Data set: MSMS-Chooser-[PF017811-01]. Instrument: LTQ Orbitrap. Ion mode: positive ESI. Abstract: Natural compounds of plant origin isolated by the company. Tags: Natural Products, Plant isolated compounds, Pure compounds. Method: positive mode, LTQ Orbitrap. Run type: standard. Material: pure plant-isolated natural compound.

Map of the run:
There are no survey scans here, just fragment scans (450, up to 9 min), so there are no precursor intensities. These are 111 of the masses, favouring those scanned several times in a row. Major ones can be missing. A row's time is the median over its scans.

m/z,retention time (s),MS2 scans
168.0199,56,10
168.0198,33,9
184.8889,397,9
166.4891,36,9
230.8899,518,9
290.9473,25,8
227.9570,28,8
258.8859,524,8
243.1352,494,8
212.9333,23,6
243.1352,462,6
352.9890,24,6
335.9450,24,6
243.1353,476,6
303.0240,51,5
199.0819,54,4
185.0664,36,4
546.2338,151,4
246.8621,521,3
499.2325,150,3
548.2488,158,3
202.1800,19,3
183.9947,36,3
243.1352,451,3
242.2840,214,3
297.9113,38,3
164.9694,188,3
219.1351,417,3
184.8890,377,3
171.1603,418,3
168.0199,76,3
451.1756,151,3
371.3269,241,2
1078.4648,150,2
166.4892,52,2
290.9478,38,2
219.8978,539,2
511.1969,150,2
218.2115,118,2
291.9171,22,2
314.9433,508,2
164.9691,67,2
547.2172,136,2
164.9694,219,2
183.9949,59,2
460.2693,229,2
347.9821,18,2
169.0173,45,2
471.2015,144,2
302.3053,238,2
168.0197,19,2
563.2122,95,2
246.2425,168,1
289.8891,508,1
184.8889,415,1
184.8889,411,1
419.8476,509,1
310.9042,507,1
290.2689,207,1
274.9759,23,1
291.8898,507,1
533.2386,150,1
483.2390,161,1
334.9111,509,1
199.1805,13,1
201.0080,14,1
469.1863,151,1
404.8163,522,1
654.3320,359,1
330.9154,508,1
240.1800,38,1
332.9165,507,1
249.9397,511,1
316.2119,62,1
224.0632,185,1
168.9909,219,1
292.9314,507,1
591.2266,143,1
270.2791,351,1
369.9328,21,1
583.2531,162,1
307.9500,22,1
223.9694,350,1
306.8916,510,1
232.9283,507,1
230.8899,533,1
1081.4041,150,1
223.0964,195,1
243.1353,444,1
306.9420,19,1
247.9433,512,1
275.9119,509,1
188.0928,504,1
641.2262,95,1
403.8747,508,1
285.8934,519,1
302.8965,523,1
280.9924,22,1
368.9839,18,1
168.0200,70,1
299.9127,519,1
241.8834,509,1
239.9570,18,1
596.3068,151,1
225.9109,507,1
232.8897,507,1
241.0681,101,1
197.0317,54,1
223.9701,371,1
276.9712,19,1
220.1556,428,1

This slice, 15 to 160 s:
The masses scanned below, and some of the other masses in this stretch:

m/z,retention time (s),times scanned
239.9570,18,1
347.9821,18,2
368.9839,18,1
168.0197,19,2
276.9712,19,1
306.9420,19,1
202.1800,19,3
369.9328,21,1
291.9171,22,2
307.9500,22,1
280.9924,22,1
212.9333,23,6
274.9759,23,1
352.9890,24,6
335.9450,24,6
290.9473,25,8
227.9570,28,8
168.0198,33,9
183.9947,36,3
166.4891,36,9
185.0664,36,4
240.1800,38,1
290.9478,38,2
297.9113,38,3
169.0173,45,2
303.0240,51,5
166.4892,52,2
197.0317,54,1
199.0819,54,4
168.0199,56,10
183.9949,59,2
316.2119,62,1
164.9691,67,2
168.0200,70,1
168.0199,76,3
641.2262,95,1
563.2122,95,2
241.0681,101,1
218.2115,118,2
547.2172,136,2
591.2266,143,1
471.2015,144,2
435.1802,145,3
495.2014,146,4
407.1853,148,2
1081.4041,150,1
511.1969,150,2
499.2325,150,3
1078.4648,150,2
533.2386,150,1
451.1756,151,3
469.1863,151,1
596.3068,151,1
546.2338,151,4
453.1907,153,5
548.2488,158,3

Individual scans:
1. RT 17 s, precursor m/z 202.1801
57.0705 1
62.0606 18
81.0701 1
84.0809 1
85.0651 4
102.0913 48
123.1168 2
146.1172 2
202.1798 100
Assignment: 4-Hydroxy-1-(2-hydroxyethyl)-2,2,6,6-tetramethylpiperidine, C11H23NO2, [M+H]+, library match (level 2). SMILES CC1(C)CC(O)CC(C)(C)N1CCO.
Peak formulas, by exact mass:
  62.0606 C2H8NO+
  81.0701 C6H9+
  84.0809 C5H10N+ tetrahydropyridinium (piperidine type)
  85.0651 C5H9O+
  102.0913 C5H12NO+
  123.1168 C9H15+
  146.1172 C7H16NO2+
  202.1798 precursor

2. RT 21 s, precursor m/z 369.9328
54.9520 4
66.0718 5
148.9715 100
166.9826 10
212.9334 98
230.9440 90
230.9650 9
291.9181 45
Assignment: Likely inorganic or metal-containing ion.

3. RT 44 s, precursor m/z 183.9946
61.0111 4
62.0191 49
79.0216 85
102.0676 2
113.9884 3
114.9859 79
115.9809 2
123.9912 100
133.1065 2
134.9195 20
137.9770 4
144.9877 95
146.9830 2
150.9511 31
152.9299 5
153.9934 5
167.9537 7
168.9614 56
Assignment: Likely inorganic or metal-containing ion.

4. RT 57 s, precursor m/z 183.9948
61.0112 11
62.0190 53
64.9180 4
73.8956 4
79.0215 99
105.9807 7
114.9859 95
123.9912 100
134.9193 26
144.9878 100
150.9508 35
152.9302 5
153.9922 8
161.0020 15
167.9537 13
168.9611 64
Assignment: Likely inorganic or metal-containing ion.

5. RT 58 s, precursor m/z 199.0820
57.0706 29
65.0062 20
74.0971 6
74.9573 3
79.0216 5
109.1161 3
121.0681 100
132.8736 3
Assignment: No confident formula. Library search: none.

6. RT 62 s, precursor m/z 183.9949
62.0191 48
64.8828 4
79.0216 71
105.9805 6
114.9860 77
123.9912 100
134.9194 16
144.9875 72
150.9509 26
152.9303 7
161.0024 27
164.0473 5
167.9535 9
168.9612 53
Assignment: Likely inorganic or metal-containing ion.

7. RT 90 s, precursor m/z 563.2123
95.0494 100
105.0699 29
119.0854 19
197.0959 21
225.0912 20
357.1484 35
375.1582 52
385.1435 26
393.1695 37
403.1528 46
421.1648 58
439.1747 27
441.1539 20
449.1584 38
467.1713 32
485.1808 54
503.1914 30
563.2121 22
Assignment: Ion C28H35O12+, likely [M+H]+ of C28H34O12; structure open.
Peak formulas, by exact mass:
  95.0494 C6H7O+
  105.0699 C8H9+
  119.0854 C9H11+
  197.0959 C14H13O+
  225.0912 C15H13O2+
  385.1435 C25H21O4+
  393.1695 C24H25O5+
  403.1528 C25H23O5+
  421.1648 C25H25O6+
  439.1747 C25H27O7+
  441.1539 C24H25O8+
  449.1584 C26H25O7+
  467.1713 C26H27O8+
  485.1808 C26H29O9+
  503.1914 C26H31O10+
  563.2121 precursor

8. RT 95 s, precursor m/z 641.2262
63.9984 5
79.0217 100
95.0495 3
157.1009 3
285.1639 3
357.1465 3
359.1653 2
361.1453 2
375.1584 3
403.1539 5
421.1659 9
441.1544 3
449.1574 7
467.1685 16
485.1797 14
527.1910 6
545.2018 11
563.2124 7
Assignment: Tentative composition C30H41O13S+.
Peak formulas, by exact mass:
  79.0217 C2H7OS+
  421.1659 C22H29O6S+
  485.1797 C26H29O9+
  527.1910 C28H31O10+
  545.2018 C28H33O11+
  563.2124 C28H35O12+

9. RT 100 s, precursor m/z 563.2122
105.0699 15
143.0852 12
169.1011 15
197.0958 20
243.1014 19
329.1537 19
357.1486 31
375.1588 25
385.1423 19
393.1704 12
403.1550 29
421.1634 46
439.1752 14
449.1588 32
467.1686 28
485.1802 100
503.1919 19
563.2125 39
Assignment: Ion C28H35O12+, likely [M+H]+ of C28H34O12; structure open.
Peak formulas, by exact mass:
  105.0699 C8H9+
  143.0852 C11H11+
  169.1011 C13H13+
  197.0958 C14H13O+
  243.1014 C15H15O3+
  385.1423 C25H21O4+
  393.1704 C24H25O5+
  403.1550 C25H23O5+
  421.1634 C25H25O6+
  439.1752 C25H27O7+
  449.1588 C26H25O7+
  467.1686 C26H27O8+
  485.1802 C26H29O9+
  503.1919 C26H31O10+
  563.2125 precursor

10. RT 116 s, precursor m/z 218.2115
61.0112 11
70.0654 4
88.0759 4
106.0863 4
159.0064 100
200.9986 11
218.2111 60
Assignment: Composition C12H28NO2+; not identified further. Some main peaks are unassigned, so the spectrum may be mixed.

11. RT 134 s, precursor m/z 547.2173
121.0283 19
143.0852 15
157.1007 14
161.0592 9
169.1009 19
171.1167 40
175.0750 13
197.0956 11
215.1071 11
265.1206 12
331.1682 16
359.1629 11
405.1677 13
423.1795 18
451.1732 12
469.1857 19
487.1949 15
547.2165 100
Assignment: Tentative composition C28H35O11+.
Peak formulas, by exact mass:
  121.0283 C7H5O2+
  143.0852 C11H11+
  157.1007 C12H13+
  161.0592 C10H9O2+
  169.1009 C13H13+
  171.1167 C13H15+
  175.0750 C11H11O2+
  197.0956 C14H13O+
  215.1071 C14H15O2+
  331.1682 C23H23O2+
  405.1677 C25H25O5+
  423.1795 C25H27O6+
  451.1732 C26H27O7+
  469.1857 C26H29O8+
  487.1949 C26H31O9+
  547.2165 precursor

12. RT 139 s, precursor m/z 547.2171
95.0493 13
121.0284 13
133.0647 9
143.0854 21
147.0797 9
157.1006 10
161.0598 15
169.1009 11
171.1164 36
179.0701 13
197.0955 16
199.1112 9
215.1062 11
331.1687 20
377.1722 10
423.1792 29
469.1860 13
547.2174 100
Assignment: Tentative composition C28H35O11+.
Peak formulas, by exact mass:
  95.0493 C6H7O+
  121.0284 C7H5O2+
  133.0647 C9H9O+
  143.0854 C11H11+
  147.0797 C10H11O+
  157.1006 C12H13+
  161.0598 C10H9O2+
  169.1009 C13H13+
  171.1164 C13H15+
  179.0701 C10H11O3+
  197.0955 C14H13O+
  199.1112 C14H15O+
  215.1062 C14H15O2+
  331.1687 C23H23O2+
  423.1792 C25H27O6+
  469.1860 C26H29O8+
  547.2174 precursor

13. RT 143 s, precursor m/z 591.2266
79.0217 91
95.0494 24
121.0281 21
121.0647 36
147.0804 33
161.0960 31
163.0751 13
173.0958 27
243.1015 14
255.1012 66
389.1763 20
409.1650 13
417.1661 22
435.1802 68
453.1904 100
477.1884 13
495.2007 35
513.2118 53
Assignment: Low-mass fragments fit 121.0647 C8H9O+, 95.0494 C6H7O+. Ranked ion formulas (unconfirmed): C30H39O10S+ 0.08. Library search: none.

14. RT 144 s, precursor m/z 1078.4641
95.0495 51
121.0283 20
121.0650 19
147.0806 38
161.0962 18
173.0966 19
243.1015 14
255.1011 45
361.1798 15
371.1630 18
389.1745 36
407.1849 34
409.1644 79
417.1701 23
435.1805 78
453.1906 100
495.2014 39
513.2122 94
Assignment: Low-mass fragments fit 121.0650 C8H9O+, 95.0495 C6H7O+. No confident formula. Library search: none.

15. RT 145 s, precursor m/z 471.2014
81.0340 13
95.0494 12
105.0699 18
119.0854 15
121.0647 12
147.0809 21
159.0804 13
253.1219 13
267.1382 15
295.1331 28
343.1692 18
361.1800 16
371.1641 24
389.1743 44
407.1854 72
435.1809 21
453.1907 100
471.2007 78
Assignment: Composition C26H31O8+; not identified further.
Peak formulas, by exact mass:
  81.0340 C5H5O+
  95.0494 C6H7O+
  105.0699 C8H9+
  119.0854 C9H11+
  121.0647 C8H9O+
  147.0809 C10H11O+
  159.0804 C11H11O+
  253.1219 C17H17O2+
  267.1382 C18H19O2+
  295.1331 C19H19O3+
  343.1692 C24H23O2+
  361.1800 C24H25O3+
  371.1641 C25H23O3+
  389.1743 C25H25O4+
  407.1854 C25H27O5+
  435.1809 C26H27O6+
  453.1907 C26H29O7+
  471.2007 precursor

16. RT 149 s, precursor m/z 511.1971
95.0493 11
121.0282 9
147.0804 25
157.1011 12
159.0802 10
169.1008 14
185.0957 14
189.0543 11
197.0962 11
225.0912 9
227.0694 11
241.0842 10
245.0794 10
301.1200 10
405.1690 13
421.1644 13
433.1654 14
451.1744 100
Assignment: Tentative composition C28H31O9+.
Peak formulas, by exact mass:
  95.0493 C6H7O+
  121.0282 C7H5O2+
  147.0804 C10H11O+
  157.1011 C12H13+
  159.0802 C11H11O+
  169.1008 C13H13+
  185.0957 C13H13O+
  189.0543 C11H9O3+
  197.0962 C14H13O+
  225.0912 C15H13O2+
  227.0694 C14H11O3+
  405.1690 C25H25O5+
  421.1644 C25H25O6+
  433.1654 C26H25O6+
  451.1744 C26H27O7+

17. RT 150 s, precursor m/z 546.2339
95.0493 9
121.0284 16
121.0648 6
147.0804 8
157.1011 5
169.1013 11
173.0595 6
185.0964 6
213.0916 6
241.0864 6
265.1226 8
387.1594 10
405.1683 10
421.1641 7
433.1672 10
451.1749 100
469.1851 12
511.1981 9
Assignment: Ion C28H36NO10+, likely [M+NH4]+ of C28H32O10; structure open.
Peak formulas, by exact mass:
  95.0493 C6H7O+
  121.0284 C7H5O2+
  121.0648 C8H9O+
  147.0804 C10H11O+
  157.1011 C12H13+
  169.1013 C13H13+
  173.0595 C11H9O2+
  185.0964 C13H13O+
  213.0916 C14H13O2+
  241.0864 C15H13O3+
  265.1226 C18H17O2+
  387.1594 C25H23O4+
  405.1683 C25H25O5+
  421.1641 C25H25O6+
  451.1749 C26H27O7+
  469.1851 C26H29O8+
  511.1981 C28H31O9+

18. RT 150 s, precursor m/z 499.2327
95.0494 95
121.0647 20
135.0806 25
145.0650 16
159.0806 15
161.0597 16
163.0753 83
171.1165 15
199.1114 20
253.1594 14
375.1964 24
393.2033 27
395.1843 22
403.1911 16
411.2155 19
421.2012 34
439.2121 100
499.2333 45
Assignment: Composition C28H35O8+; not identified further.
Peak formulas, by exact mass:
  95.0494 C6H7O+
  121.0647 C8H9O+
  135.0806 C9H11O+
  145.0650 C10H9O+
  159.0806 C11H11O+
  161.0597 C10H9O2+
  163.0753 C10H11O2+
  171.1165 C13H15+
  199.1114 C14H15O+
  253.1594 C18H21O+
  375.1964 C25H27O3+
  395.1843 C24H27O5+
  403.1911 C26H27O4+
  411.2155 C25H31O5+
  421.2012 C26H29O5+
  439.2121 C26H31O6+
  499.2333 precursor

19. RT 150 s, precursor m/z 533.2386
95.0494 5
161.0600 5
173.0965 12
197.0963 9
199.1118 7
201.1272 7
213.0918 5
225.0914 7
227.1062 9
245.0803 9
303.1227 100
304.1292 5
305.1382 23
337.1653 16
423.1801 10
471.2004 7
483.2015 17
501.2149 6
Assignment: Ion C28H37O10+, likely [M+H]+ of C28H36O10; structure open.
Peak formulas, by exact mass:
  95.0494 C6H7O+
  161.0600 C10H9O2+
  173.0965 C12H13O+
  197.0963 C14H13O+
  199.1118 C14H15O+
  201.1272 C14H17O+
  213.0918 C14H13O2+
  225.0914 C15H13O2+
  227.1062 C15H15O2+
  245.0803 C14H13O4+
  303.1227 C17H19O5+
  305.1382 C17H21O5+
  337.1653 C18H25O6+
  423.1801 C25H27O6+
  471.2004 C26H31O8+
  483.2015 C27H31O8+

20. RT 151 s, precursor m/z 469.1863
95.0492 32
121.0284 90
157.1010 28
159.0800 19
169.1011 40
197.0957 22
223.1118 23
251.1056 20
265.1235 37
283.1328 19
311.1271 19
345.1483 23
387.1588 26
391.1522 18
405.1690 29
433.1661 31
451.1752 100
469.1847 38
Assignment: Tentative composition C26H29O8+.
Peak formulas, by exact mass:
  95.0492 C6H7O+
  121.0284 C7H5O2+
  157.1010 C12H13+
  159.0800 C11H11O+
  169.1011 C13H13+
  197.0957 C14H13O+
  223.1118 C16H15O+
  251.1056 C17H15O2+
  265.1235 C18H17O2+
  283.1328 C18H19O3+
  311.1271 C19H19O4+
  345.1483 C23H21O3+
  387.1588 C25H23O4+
  391.1522 C24H23O5+
  405.1690 C25H25O5+
  433.1661 C26H25O6+
  451.1752 C26H27O7+
  469.1847 precursor

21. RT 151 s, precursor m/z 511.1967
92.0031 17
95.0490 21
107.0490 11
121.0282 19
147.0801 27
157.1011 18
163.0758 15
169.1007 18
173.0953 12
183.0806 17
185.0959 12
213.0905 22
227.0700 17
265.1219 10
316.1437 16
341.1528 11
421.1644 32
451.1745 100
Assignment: Appears at about the same time as scan 17, and the two masses fit one molecule, C28H32O10, as [M+NH4]+ there and [M+H-H2O]+ here. The ion is then C28H31O9+.
Peak formulas, by exact mass:
  95.0490 C6H7O+
  107.0490 C7H7O+
  121.0282 C7H5O2+
  147.0801 C10H11O+
  157.1011 C12H13+
  163.0758 C10H11O2+
  169.1007 C13H13+
  173.0953 C12H13O+
  183.0806 C13H11O+
  185.0959 C13H13O+
  213.0905 C14H13O2+
  227.0700 C14H11O3+
  265.1219 C18H17O2+
  341.1528 C24H21O2+
  421.1644 C25H25O6+
  451.1745 C26H27O7+

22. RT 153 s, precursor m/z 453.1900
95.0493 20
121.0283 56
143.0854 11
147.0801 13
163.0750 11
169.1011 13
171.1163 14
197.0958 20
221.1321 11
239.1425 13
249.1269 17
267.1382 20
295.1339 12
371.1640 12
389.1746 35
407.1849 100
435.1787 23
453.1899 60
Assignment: Ion C26H29O7+, likely [M+H]+ of C26H28O7; structure open.
Peak formulas, by exact mass:
  95.0493 C6H7O+
  121.0283 C7H5O2+
  143.0854 C11H11+
  147.0801 C10H11O+
  163.0750 C10H11O2+
  169.1011 C13H13+
  171.1163 C13H15+
  197.0958 C14H13O+
  221.1321 C17H17+
  239.1425 C17H19O+
  249.1269 C18H17O+
  267.1382 C18H19O2+
  295.1339 C19H19O3+
  371.1640 C25H23O3+
  389.1746 C25H25O4+
  407.1849 C25H27O5+
  435.1787 C26H27O6+
  453.1899 precursor

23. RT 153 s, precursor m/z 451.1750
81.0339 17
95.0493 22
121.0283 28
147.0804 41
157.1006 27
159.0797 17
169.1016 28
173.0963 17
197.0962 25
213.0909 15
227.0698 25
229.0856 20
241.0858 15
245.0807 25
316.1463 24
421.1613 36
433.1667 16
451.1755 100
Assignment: Composition C26H27O7+; not identified further.
Peak formulas, by exact mass:
  81.0339 C5H5O+
  95.0493 C6H7O+
  121.0283 C7H5O2+
  147.0804 C10H11O+
  157.1006 C12H13+
  159.0797 C11H11O+
  169.1016 C13H13+
  173.0963 C12H13O+
  197.0962 C14H13O+
  213.0909 C14H13O2+
  227.0698 C14H11O3+
  229.0856 C14H13O3+
  241.0858 C15H13O3+
  245.0807 C14H13O4+
  316.1463 C22H20O2+•
  451.1755 precursor

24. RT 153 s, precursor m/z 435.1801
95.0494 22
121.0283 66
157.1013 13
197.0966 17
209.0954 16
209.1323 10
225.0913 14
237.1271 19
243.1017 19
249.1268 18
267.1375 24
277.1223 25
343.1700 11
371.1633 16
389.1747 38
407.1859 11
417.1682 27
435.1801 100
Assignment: Composition C26H27O6+; not identified further.
Peak formulas, by exact mass:
  95.0494 C6H7O+
  121.0283 C7H5O2+
  157.1013 C12H13+
  197.0966 C14H13O+
  209.0954 C15H13O+
  209.1323 C16H17+
  225.0913 C15H13O2+
  237.1271 C17H17O+
  243.1017 C15H15O3+
  249.1268 C18H17O+
  267.1375 C18H19O2+
  277.1223 C19H17O2+
  343.1700 C24H23O2+
  371.1633 C25H23O3+
  389.1747 C25H25O4+
  407.1859 C25H27O5+
  417.1682 C26H25O5+
  435.1801 precursor

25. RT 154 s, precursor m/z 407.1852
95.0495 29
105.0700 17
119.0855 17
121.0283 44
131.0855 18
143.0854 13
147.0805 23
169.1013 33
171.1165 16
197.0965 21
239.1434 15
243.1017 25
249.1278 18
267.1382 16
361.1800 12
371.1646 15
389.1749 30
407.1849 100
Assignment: Composition C25H27O5+; not identified further.
Peak formulas, by exact mass:
  95.0495 C6H7O+
  105.0700 C8H9+
  119.0855 C9H11+
  121.0283 C7H5O2+
  131.0855 C10H11+
  143.0854 C11H11+
  147.0805 C10H11O+
  169.1013 C13H13+
  171.1165 C13H15+
  197.0965 C14H13O+
  239.1434 C17H19O+
  243.1017 C15H15O3+
  249.1278 C18H17O+
  267.1382 C18H19O2+
  361.1800 C24H25O3+
  371.1646 C25H23O3+
  389.1749 C25H25O4+
  407.1849 precursor

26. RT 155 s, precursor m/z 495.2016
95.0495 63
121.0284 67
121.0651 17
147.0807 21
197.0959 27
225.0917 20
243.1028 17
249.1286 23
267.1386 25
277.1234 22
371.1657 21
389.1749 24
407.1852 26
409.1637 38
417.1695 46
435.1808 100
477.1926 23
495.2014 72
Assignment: Tentative composition C28H31O8+.
Peak formulas, by exact mass:
  95.0495 C6H7O+
  121.0284 C7H5O2+
  121.0651 C8H9O+
  147.0807 C10H11O+
  197.0959 C14H13O+
  225.0917 C15H13O2+
  267.1386 C18H19O2+
  277.1234 C19H17O2+
  371.1657 C25H23O3+
  389.1749 C25H25O4+
  407.1852 C25H27O5+
  409.1637 C24H25O6+
  417.1695 C26H25O5+
  435.1808 C26H27O6+
  477.1926 C28H29O7+
  495.2014 precursor

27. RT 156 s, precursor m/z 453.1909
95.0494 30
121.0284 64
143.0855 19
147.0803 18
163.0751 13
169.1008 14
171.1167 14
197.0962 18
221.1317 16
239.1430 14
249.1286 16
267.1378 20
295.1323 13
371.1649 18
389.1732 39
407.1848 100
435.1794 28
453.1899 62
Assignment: Ion C26H29O7+, likely [M+H]+ of C26H28O7; structure open.
Peak formulas, by exact mass:
  95.0494 C6H7O+
  121.0284 C7H5O2+
  143.0855 C11H11+
  147.0803 C10H11O+
  163.0751 C10H11O2+
  169.1008 C13H13+
  171.1167 C13H15+
  197.0962 C14H13O+
  221.1317 C17H17+
  239.1430 C17H19O+
  249.1286 C18H17O+
  267.1378 C18H19O2+
  295.1323 C19H19O3+
  371.1649 C25H23O3+
  389.1732 C25H25O4+
  407.1848 C25H27O5+
  435.1794 C26H27O6+
  453.1899 precursor

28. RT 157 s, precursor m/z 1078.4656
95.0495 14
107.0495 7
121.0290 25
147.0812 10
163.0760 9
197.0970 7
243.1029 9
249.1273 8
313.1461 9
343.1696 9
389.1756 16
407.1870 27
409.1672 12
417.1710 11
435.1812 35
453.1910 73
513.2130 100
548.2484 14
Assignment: Low-mass fragments fit 107.0495 C7H7O+, 95.0495 C6H7O+. No confident formula. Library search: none.

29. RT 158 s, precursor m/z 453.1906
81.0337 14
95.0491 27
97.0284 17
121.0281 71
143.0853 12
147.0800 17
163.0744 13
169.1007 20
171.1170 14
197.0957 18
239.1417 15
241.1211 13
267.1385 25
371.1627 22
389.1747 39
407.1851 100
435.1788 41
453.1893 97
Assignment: Ion C26H29O7+, likely [M+H]+ of C26H28O7; structure open.
Peak formulas, by exact mass:
  81.0337 C5H5O+
  95.0491 C6H7O+
  97.0284 C5H5O2+
  121.0281 C7H5O2+
  143.0853 C11H11+
  147.0800 C10H11O+
  163.0744 C10H11O2+
  169.1007 C13H13+
  171.1170 C13H15+
  197.0957 C14H13O+
  239.1417 C17H19O+
  241.1211 C16H17O2+
  267.1385 C18H19O2+
  371.1627 C25H23O3+
  389.1747 C25H25O4+
  407.1851 C25H27O5+
  435.1788 C26H27O6+
  453.1893 precursor

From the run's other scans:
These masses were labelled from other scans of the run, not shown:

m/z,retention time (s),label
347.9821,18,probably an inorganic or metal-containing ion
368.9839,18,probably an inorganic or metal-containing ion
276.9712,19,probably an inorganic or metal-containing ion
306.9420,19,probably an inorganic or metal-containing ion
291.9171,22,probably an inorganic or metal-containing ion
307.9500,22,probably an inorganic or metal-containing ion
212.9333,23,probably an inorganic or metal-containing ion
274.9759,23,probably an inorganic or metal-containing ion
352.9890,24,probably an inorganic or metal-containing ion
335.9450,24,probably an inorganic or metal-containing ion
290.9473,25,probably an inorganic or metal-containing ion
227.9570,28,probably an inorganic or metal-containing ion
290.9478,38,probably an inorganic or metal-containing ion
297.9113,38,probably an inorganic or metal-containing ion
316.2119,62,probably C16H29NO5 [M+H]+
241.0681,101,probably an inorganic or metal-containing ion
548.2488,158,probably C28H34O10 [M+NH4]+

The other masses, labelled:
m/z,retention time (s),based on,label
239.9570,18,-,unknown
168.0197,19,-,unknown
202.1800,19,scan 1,"putatively 4-Hydroxy-1-(2-hydroxyethyl)-2,2,6,6-tetramethylpiperidine, C11H23NO2 [M+H]+, usually a lab contaminant"
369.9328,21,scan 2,probably an inorganic or metal-containing ion
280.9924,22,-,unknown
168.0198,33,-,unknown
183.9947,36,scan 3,probably an inorganic or metal-containing ion
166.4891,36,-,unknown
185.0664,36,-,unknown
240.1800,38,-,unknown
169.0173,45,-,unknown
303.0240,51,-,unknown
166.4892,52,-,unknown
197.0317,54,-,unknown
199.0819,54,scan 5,unknown
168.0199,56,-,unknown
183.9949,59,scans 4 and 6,probably an inorganic or metal-containing ion
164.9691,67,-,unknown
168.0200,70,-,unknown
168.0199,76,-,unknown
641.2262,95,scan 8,tentatively C30H41O13S+
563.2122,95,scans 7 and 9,probably C28H34O12 [M+H]+
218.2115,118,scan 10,probably C12H28NO2+ (the spectrum may be mixed)
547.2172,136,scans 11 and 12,tentatively C28H35O11+
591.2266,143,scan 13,unknown
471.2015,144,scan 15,C26H31O8+
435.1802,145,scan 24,C26H27O6+
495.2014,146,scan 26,tentatively C28H31O8+
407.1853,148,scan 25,C25H27O5+
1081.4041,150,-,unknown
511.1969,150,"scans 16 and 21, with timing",probably [M+H-H2O]+ of the molecule that gives 546.2338 (C28H32O10)
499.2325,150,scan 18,C28H35O8+
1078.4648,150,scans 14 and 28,unknown
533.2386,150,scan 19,probably C28H36O10 [M+H]+
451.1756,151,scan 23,C26H27O7+
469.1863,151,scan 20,tentatively C26H29O8+
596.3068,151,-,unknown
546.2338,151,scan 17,probably C28H32O10 [M+NH4]+
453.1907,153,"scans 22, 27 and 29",probably C26H28O7 [M+H]+

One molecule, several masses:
- At 151 s, 2 masses probably come from one molecule, C28H32O10: 546.2338 [M+NH4]+ and 511.1969 [M+H-H2O]+.